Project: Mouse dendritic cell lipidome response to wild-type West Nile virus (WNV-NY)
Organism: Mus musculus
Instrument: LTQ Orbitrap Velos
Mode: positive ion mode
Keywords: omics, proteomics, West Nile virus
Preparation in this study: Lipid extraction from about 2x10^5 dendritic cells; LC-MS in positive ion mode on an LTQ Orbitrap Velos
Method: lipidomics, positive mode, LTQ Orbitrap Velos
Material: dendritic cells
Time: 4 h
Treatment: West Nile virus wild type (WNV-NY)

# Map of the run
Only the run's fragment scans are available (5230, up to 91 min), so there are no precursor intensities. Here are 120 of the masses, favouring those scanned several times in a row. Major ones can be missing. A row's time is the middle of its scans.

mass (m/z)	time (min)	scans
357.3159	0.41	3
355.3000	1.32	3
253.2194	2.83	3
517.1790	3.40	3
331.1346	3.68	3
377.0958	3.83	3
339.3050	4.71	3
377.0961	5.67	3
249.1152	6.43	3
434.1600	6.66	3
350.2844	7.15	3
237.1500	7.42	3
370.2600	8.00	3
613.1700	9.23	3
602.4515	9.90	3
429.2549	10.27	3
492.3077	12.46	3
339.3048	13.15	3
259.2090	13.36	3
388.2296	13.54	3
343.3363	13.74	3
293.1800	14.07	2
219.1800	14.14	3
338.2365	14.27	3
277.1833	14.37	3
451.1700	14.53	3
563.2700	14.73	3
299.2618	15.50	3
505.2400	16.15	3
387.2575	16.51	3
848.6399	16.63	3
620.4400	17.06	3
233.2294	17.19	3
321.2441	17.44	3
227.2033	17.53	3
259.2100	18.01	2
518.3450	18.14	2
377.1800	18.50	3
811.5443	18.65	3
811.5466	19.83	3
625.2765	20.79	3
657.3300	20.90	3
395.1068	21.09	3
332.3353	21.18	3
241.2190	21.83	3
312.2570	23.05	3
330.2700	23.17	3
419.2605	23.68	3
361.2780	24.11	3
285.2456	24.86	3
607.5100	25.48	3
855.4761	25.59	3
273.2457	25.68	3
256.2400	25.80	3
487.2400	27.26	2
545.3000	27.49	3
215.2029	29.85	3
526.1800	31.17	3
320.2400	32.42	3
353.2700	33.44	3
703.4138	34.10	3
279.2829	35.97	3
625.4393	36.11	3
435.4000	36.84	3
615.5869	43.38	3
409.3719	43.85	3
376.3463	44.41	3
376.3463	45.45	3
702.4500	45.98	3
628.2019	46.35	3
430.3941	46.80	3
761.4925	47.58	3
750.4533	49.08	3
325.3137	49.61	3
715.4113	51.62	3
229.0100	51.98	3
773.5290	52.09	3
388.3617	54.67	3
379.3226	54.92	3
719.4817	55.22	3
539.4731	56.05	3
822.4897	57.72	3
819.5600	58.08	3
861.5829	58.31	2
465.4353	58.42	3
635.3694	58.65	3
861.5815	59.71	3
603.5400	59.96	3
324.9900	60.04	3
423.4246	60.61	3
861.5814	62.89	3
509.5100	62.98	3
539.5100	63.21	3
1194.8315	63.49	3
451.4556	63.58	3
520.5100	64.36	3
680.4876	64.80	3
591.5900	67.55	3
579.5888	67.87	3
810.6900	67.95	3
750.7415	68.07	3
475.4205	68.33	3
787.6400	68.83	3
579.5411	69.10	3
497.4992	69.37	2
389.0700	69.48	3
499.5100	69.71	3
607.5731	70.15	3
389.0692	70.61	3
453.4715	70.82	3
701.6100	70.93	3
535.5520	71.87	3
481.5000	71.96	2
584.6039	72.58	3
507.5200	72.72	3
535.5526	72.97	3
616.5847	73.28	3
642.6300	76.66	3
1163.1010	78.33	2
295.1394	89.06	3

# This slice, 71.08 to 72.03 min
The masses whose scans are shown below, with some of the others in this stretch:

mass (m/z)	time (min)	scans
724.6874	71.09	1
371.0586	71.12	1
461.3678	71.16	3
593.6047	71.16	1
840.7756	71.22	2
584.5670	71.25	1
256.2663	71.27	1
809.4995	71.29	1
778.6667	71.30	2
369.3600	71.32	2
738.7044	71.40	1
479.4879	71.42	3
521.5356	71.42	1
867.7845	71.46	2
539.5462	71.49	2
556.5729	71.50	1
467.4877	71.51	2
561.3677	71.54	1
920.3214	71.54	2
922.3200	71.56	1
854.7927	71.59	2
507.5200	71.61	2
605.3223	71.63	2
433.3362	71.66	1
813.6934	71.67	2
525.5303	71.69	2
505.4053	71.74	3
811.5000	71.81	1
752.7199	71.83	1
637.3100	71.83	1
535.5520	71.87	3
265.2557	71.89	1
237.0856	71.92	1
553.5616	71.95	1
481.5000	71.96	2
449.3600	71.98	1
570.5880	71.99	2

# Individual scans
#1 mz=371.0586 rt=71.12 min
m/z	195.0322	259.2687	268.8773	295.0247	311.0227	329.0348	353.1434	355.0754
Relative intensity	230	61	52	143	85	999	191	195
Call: Tentative formulas, best first: C14H15N2O8S+ 0.11. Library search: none.

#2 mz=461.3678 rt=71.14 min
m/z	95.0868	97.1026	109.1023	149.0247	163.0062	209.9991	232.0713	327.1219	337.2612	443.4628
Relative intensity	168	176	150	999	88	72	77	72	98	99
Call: C29H49O4+; most likely C29H48O4 as [M+H]+. No structure assigned. (p = 0.86). Likely class: Benzene and substituted derivatives.
Peaks: m/z 149.0247 C8H5O3+; m/z 109.1023 C8H13+; m/z 97.1026 C7H13+; m/z 95.0868 C7H11+
Possible structures for C29H48O4 [M+H]+ (probability): 1-O-decyl 2-O-undecyl benzene-1,2-dicarboxylate, CCCCCCCCCCCOC(=O)c1ccccc1C(=O)OCCCCCCCCCC, p=0.19; 2-henicosoxycarbonylbenzoic acid, CCCCCCCCCCCCCCCCCCCCCOC(=O)c1ccccc1C(=O)O, p=0.07; 1-O-decyl 2-O-(9-methyldecyl) benzene-1,2-dicarboxylate, CCCCCCCCCCOC(=O)c1ccccc1C(=O)OCCCCCCCCC(C)C, p=0.03; something else, p=0.71

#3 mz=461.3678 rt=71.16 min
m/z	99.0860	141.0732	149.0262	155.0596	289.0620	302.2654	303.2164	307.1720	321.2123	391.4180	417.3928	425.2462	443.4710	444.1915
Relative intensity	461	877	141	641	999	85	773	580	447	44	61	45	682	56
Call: Ion formula C29H49O4+; adduct and structure open. This scan alone may not settle the call. Some main peaks are unassigned, so the spectrum may be mixed.

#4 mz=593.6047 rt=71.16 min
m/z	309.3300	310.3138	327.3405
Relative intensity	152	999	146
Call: Likely CCCCCCCCCCCCCCCCCC(=O)NCCNC(=O)CCCCCCCCCCCCCCCCC or a close isomer (C38H76N2O2, [M+H]+). (p = 0.75). Likely class: Fatty Acyls.
Peaks: m/z 327.3405 C20H43N2O+; m/z 310.3138 C20H40NO+; m/z 309.3300 C20H41N2+

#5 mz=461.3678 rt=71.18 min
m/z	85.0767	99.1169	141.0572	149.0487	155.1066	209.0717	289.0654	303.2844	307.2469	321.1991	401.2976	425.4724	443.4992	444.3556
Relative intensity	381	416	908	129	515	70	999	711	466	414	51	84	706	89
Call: Ion formula C29H49O4+; adduct and structure open. This scan alone may not settle the call. Some main peaks are unassigned, so the spectrum may be mixed.

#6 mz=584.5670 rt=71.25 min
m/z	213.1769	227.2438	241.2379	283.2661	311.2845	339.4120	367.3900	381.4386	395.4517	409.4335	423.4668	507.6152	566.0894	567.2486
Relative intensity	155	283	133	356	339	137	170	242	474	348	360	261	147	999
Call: Ion formula probably C36H74NO4+.

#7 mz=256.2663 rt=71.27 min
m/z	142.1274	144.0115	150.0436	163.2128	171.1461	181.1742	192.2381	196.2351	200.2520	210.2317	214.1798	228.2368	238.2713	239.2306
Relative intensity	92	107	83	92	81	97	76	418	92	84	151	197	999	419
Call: Losses from the precursor: C2H4 to 228.2368. No formula scored well. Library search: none.

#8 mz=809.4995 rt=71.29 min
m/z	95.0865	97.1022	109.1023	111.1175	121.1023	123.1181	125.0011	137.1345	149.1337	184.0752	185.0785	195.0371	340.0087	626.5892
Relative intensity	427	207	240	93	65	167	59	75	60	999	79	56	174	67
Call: Fragments with one fitting formula: 137.1345 C10H17+, 111.1175 C8H15+, 97.1022 C7H13+. No formula scored well. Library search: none.

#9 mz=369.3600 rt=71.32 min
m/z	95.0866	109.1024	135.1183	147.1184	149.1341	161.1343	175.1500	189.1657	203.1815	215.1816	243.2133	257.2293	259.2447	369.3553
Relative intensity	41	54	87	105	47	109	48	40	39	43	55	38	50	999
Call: No formula scored well. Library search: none.

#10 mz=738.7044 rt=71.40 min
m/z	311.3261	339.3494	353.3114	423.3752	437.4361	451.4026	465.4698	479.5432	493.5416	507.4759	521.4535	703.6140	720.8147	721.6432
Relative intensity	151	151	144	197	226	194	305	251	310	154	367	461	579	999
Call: Ion formula probably C46H92NO5+. This scan alone may not settle the call.

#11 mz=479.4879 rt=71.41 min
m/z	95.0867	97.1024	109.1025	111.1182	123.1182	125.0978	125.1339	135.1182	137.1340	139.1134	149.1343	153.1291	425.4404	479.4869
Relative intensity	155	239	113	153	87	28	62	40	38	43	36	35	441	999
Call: Ion formula probably C32H63O2+. (p = 0.58).
Peaks: m/z 479.4869 C32H63O2+ precursor; m/z 425.4404 C28H57O2+ (loss of C4H6); m/z 153.1291 C10H17O+; m/z 149.1343 C11H17+; m/z 139.1134 C9H15O+; m/z 137.1340 C10H17+; m/z 135.1182 C10H15+; m/z 125.1339 C9H17+; m/z 125.0978 C8H13O+; m/z 123.1182 C9H15+; m/z 111.1182 C8H15+; m/z 109.1025 C8H13+; m/z 97.1024 C7H13+; m/z 95.0867 C7H11+

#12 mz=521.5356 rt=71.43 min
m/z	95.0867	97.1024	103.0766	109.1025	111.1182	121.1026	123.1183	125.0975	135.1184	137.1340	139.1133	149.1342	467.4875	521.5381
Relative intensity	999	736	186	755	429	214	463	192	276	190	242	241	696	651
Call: Tentative formulas, best first: C35H69O2+ 0.55. Under C35H69O2+: peaks explained: 467.4875 C31H63O2+, 149.1342 C11H17+, 139.1133 C9H15O+, 137.1340 C10H17+, 135.1184 C10H15+, 125.0975 C8H13O+, 123.1183 C9H15+, 121.1026 C9H13+, 111.1182 C8H15+, 109.1025 C8H13+, 103.0766 C5H11O2+, 97.1024 C7H13+, 95.0867 C7H11+. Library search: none.

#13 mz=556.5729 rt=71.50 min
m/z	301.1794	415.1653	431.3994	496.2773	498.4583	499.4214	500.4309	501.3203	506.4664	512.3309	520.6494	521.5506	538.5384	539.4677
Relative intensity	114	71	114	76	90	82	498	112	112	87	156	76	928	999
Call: Ion formula probably C35H74NO3+. This scan alone may not settle the call.

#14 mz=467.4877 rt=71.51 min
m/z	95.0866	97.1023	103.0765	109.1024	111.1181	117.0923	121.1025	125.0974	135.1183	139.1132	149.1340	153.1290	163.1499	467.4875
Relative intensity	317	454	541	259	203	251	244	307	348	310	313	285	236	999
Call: C31H63O2+; most likely C31H62O2 as [M+H]+. No structure assigned. (p = 0.76).
Peaks: m/z 467.4875 C31H63O2+ precursor; m/z 163.1499 C12H19+; m/z 153.1290 C10H17O+; m/z 149.1340 C11H17+; m/z 139.1132 C9H15O+; m/z 135.1183 C10H15+; m/z 125.0974 C8H13O+; m/z 121.1025 C9H13+; m/z 117.0923 C6H13O2+; m/z 111.1181 C8H15+; m/z 109.1024 C8H13+; m/z 103.0765 C5H11O2+; m/z 97.1023 C7H13+; m/z 95.0866 C7H11+
Possible structures for C31H62O2 [M+H]+ (probability): Methyl triacontanoate, CCCCCCCCCCCCCCCCCCCCCCCCCCCCCC(=O)OC, p=0.12; something else, p=0.88

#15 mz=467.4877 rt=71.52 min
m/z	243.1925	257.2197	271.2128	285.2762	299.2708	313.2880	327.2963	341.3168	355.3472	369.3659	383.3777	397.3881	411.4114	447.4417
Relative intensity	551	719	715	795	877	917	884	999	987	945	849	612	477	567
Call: Ion formula probably C31H63O2+. This scan alone may not settle the call. Some main peaks are unassigned, so the spectrum may be mixed.

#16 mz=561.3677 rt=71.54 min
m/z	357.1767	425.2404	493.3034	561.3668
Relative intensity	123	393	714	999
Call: Losses from the precursor: C5H8 to 493.3034. Tentative formulas, best first: C29H53O10+ 0.25. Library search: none.

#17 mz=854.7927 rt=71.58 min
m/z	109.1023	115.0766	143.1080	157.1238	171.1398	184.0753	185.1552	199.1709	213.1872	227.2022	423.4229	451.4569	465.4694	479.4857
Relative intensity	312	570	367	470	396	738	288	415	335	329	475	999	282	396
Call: No formula scored well. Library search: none.

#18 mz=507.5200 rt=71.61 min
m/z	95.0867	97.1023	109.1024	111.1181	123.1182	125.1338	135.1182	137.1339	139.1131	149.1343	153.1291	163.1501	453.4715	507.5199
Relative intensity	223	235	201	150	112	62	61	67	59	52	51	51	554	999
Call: Ion formula probably C34H67O2+. (p = 0.52).
Peaks: m/z 507.5199 C34H67O2+ precursor; m/z 453.4715 C30H61O2+ (loss of C4H6); m/z 163.1501 C12H19+; m/z 153.1291 C10H17O+; m/z 149.1343 C11H17+; m/z 139.1131 C9H15O+; m/z 137.1339 C10H17+; m/z 135.1182 C10H15+; m/z 125.1338 C9H17+; m/z 123.1182 C9H15+; m/z 111.1181 C8H15+; m/z 109.1024 C8H13+; m/z 97.1023 C7H13+; m/z 95.0867 C7H11+

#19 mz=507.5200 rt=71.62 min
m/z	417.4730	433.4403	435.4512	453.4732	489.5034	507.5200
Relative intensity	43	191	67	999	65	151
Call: Ion formula probably C34H67O2+. This scan alone may not settle the call. (p = 0.69).
Peaks: m/z 507.5200 C34H67O2+ precursor; m/z 489.5034 C34H65O+ (loss of H2O); m/z 453.4732 C30H61O2+ (loss of C4H6); m/z 433.4403 C30H57O+ (loss of C4H10O)

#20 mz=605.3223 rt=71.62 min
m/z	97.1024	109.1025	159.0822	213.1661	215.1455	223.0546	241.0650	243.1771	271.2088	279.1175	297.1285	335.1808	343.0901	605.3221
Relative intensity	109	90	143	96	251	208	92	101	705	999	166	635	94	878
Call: Likely Bis (2,4-di-tert-butylphenyl) pentaerythritol diphosphite, CC(C)(C)c1ccc(OP2OCC3(CO2)COP(Oc2ccc(C(C)(C)C)cc2C(C)(C)C)OC3)c(C(C)(C)C)c1 or a close isomer (C33H50O6P2, [M+H]+). (p = 0.90).
Peaks: m/z 605.3221 C33H51O6P2+ precursor; m/z 343.0901 C15H21O5P2+; m/z 271.2088 C19H27O+; m/z 243.1771 C17H23O+; m/z 215.1455 C15H19O+; m/z 213.1661 C16H21+; m/z 159.0822 C11H11O+; m/z 109.1025 C8H13+; m/z 97.1024 C7H13+
Possible structures for C33H50O6P2 [M+H]+ (probability): Bis (2,4-di-tert-butylphenyl) pentaerythritol diphosphite, CC(C)(C)c1ccc(OP2OCC3(CO2)COP(Oc2ccc(C(C)(C)C)cc2C(C)(C)C)OC3)c(C(C)(C)C)c1, p=0.38; something else, p=0.62

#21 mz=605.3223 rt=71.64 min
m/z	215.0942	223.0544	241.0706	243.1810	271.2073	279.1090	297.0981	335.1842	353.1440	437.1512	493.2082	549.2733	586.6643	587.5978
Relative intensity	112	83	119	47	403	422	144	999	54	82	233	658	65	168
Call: [M+H]+ of C33H50O6P2, probably Bis (2,4-di-tert-butylphenyl) pentaerythritol diphosphite, CC(C)(C)c1ccc(OP2OCC3(CO2)COP(Oc2ccc(C(C)(C)C)cc2C(C)(C)C)OC3)c(C(C)(C)C)c1. (p = 0.73). Likely class: Benzene and substituted derivatives. This scan alone may not settle the call.
Peaks: m/z 335.1842 C19H28O3P+; m/z 271.2073 C19H27O+
Possible structures for C33H50O6P2 [M+H]+ (probability): Bis (2,4-di-tert-butylphenyl) pentaerythritol diphosphite, CC(C)(C)c1ccc(OP2OCC3(CO2)COP(Oc2ccc(C(C)(C)C)cc2C(C)(C)C)OC3)c(C(C)(C)C)c1, p=0.73; something else, p=0.27

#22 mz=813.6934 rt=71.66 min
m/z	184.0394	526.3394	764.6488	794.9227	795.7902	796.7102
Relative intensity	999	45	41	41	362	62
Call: Ion formula probably C47H94N2O6P+. This scan alone may not settle the call. (p = 0.69)

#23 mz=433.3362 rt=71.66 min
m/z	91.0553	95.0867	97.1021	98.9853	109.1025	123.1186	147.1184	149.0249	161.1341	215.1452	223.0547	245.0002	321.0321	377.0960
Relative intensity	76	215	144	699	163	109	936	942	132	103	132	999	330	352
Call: Fragments with one fitting formula: 97.1021 C7H13+. No formula scored well. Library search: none.

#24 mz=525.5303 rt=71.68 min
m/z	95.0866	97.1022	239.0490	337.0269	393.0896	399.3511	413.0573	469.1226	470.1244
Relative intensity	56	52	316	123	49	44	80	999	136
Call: Ion formula probably C34H69O3+. This ion alone may not settle the call.

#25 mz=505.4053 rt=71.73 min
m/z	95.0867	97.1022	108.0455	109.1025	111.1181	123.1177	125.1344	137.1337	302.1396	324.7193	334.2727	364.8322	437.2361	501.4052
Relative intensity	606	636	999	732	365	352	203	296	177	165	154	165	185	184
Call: Fragments with one fitting formula: 125.1344 C9H17+, 111.1181 C8H15+, 97.1022 C7H13+. Tentative formulas, best first: C30H53N2O4+ 0.19. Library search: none.

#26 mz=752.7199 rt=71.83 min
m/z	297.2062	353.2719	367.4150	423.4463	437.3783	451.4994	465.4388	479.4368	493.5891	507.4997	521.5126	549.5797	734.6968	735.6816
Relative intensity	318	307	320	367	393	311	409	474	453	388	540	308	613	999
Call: Ion formula probably C47H94NO5+. This scan alone may not settle the call.

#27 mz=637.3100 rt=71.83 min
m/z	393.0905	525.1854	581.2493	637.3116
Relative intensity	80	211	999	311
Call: Losses from the precursor: C4H8 to 581.2493. Tentative formulas, best first: C29H49O15+ 0.59. The first would be C29H48O15 as [M+H]+. Under C29H49O15+: assigned ions: 581.2493 C25H41O15+, 525.1854 C21H33O15+, 393.0905 C11H21O15+. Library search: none.

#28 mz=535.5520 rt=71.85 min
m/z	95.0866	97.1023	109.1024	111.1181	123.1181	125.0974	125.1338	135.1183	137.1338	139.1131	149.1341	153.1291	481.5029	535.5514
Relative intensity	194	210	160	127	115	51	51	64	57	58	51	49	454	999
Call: Ion formula probably C36H71O2+. This scan alone may not settle the call. (p = 0.53).
Peaks: m/z 535.5514 C36H71O2+ precursor; m/z 481.5029 C32H65O2+ (loss of C4H6); m/z 153.1291 C10H17O+; m/z 149.1341 C11H17+; m/z 139.1131 C9H15O+; m/z 137.1338 C10H17+; m/z 135.1183 C10H15+; m/z 125.1338 C9H17+; m/z 125.0974 C8H13O+; m/z 123.1181 C9H15+; m/z 111.1181 C8H15+; m/z 109.1024 C8H13+; m/z 97.1023 C7H13+; m/z 95.0866 C7H11+

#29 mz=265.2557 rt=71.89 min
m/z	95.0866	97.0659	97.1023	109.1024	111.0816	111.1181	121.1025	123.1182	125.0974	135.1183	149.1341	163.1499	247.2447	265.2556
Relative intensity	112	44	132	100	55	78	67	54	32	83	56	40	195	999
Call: Ion formula C18H33O+; adduct and structure open. (p = 1.00). Likely class: Fatty Acyls.
Peaks: m/z 265.2556 C18H33O+ precursor; m/z 247.2447 C18H31+ (loss of H2O); m/z 163.1499 C12H19+ (loss of C6H14O); m/z 149.1341 C11H17+ (loss of C7H16O); m/z 135.1183 C10H15+ (loss of C8H18O); m/z 125.0974 C8H13O+ (loss of C10H20); m/z 123.1182 C9H15+ (loss of C9H18O); m/z 121.1025 C9H13+ (loss of C9H20O); m/z 111.1181 C8H15+ (loss of C10H18O); m/z 111.0816 C7H11O+ (loss of C11H22); m/z 109.1024 C8H13+ (loss of C10H20O); m/z 97.1023 C7H13+ (loss of C11H20O); m/z 97.0659 C6H9O+ (loss of C12H24); m/z 95.0866 C7H11+ (loss of C11H22O)

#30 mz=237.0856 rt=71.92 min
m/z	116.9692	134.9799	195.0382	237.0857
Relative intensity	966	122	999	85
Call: Likely calcium adduct ion: CaC8H21O3S+. (p = 0.93)

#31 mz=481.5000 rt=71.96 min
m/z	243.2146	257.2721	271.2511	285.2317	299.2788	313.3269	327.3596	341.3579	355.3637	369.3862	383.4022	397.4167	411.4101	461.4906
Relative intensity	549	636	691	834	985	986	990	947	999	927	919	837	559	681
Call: Ion formula probably C32H65O2+. This scan alone may not settle the call. Some main peaks are unassigned, so the spectrum may be mixed.

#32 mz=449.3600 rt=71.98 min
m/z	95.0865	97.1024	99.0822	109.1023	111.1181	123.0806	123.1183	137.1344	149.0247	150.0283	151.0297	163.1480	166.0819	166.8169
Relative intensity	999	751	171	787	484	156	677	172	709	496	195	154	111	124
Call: Fragments with one fitting formula: 111.1181 C8H15+, 97.1024 C7H13+. No formula scored well. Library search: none.

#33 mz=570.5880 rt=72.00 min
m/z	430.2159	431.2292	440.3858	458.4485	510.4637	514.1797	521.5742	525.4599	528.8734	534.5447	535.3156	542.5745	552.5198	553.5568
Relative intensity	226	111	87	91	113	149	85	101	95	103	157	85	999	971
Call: Ion formula probably C36H76NO3+. This scan alone may not settle the call.

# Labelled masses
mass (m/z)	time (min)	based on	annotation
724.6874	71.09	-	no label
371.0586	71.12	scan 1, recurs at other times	no label (perhaps background, or a peak's tail)
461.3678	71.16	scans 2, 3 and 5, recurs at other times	probably C29H48O4 [M+H]+ (perhaps background, or a peak's tail)
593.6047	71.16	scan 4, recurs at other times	likely CCCCCCCCCCCCCCCCCC(=O)NCCNC(=O)CCCCCCCCCCCCCCCCC or an isomer, C38H76N2O2 [M+H]+, usually a lab contaminant (perhaps background, or a peak's tail)
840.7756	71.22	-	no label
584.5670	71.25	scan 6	tentatively C36H74NO4+
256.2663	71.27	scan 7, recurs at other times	no label (perhaps background, or a peak's tail)
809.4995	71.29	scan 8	no label
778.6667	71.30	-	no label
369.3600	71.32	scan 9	no label
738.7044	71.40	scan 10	tentatively C46H92NO5+
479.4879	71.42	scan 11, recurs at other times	tentatively C32H63O2+ (perhaps background, or a peak's tail)
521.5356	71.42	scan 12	no label
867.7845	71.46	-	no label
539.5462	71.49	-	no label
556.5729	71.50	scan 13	tentatively C35H74NO3+
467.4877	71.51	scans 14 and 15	probably C31H62O2 [M+H]+
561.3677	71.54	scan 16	no label
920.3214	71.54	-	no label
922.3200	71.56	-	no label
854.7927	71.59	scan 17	no label
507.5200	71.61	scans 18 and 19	tentatively C34H67O2+
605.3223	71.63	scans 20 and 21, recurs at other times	likely Bis (2,4-di-tert-butylphenyl) pentaerythritol diphosphite or an isomer, C33H50O6P2 [M+H]+, usually a lab contaminant (perhaps background, or a peak's tail)
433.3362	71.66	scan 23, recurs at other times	no label (perhaps background, or a peak's tail)
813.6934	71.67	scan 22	tentatively C47H94N2O6P+
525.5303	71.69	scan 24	tentatively C34H69O3+
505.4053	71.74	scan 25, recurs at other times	no label (perhaps background, or a peak's tail)
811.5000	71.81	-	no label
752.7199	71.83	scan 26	tentatively C47H94NO5+
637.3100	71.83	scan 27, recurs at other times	no label (perhaps background, or a peak's tail)
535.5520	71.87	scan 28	tentatively C36H71O2+
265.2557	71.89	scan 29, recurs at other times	C18H33O+ (perhaps background, or a peak's tail)
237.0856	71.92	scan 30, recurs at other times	probably a calcium adduct ion (perhaps background, or a peak's tail)
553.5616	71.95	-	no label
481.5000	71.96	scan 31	tentatively C32H65O2+ (the spectrum may be mixed)
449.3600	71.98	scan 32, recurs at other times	no label (perhaps background, or a peak's tail)
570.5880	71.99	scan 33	tentatively C36H76NO3+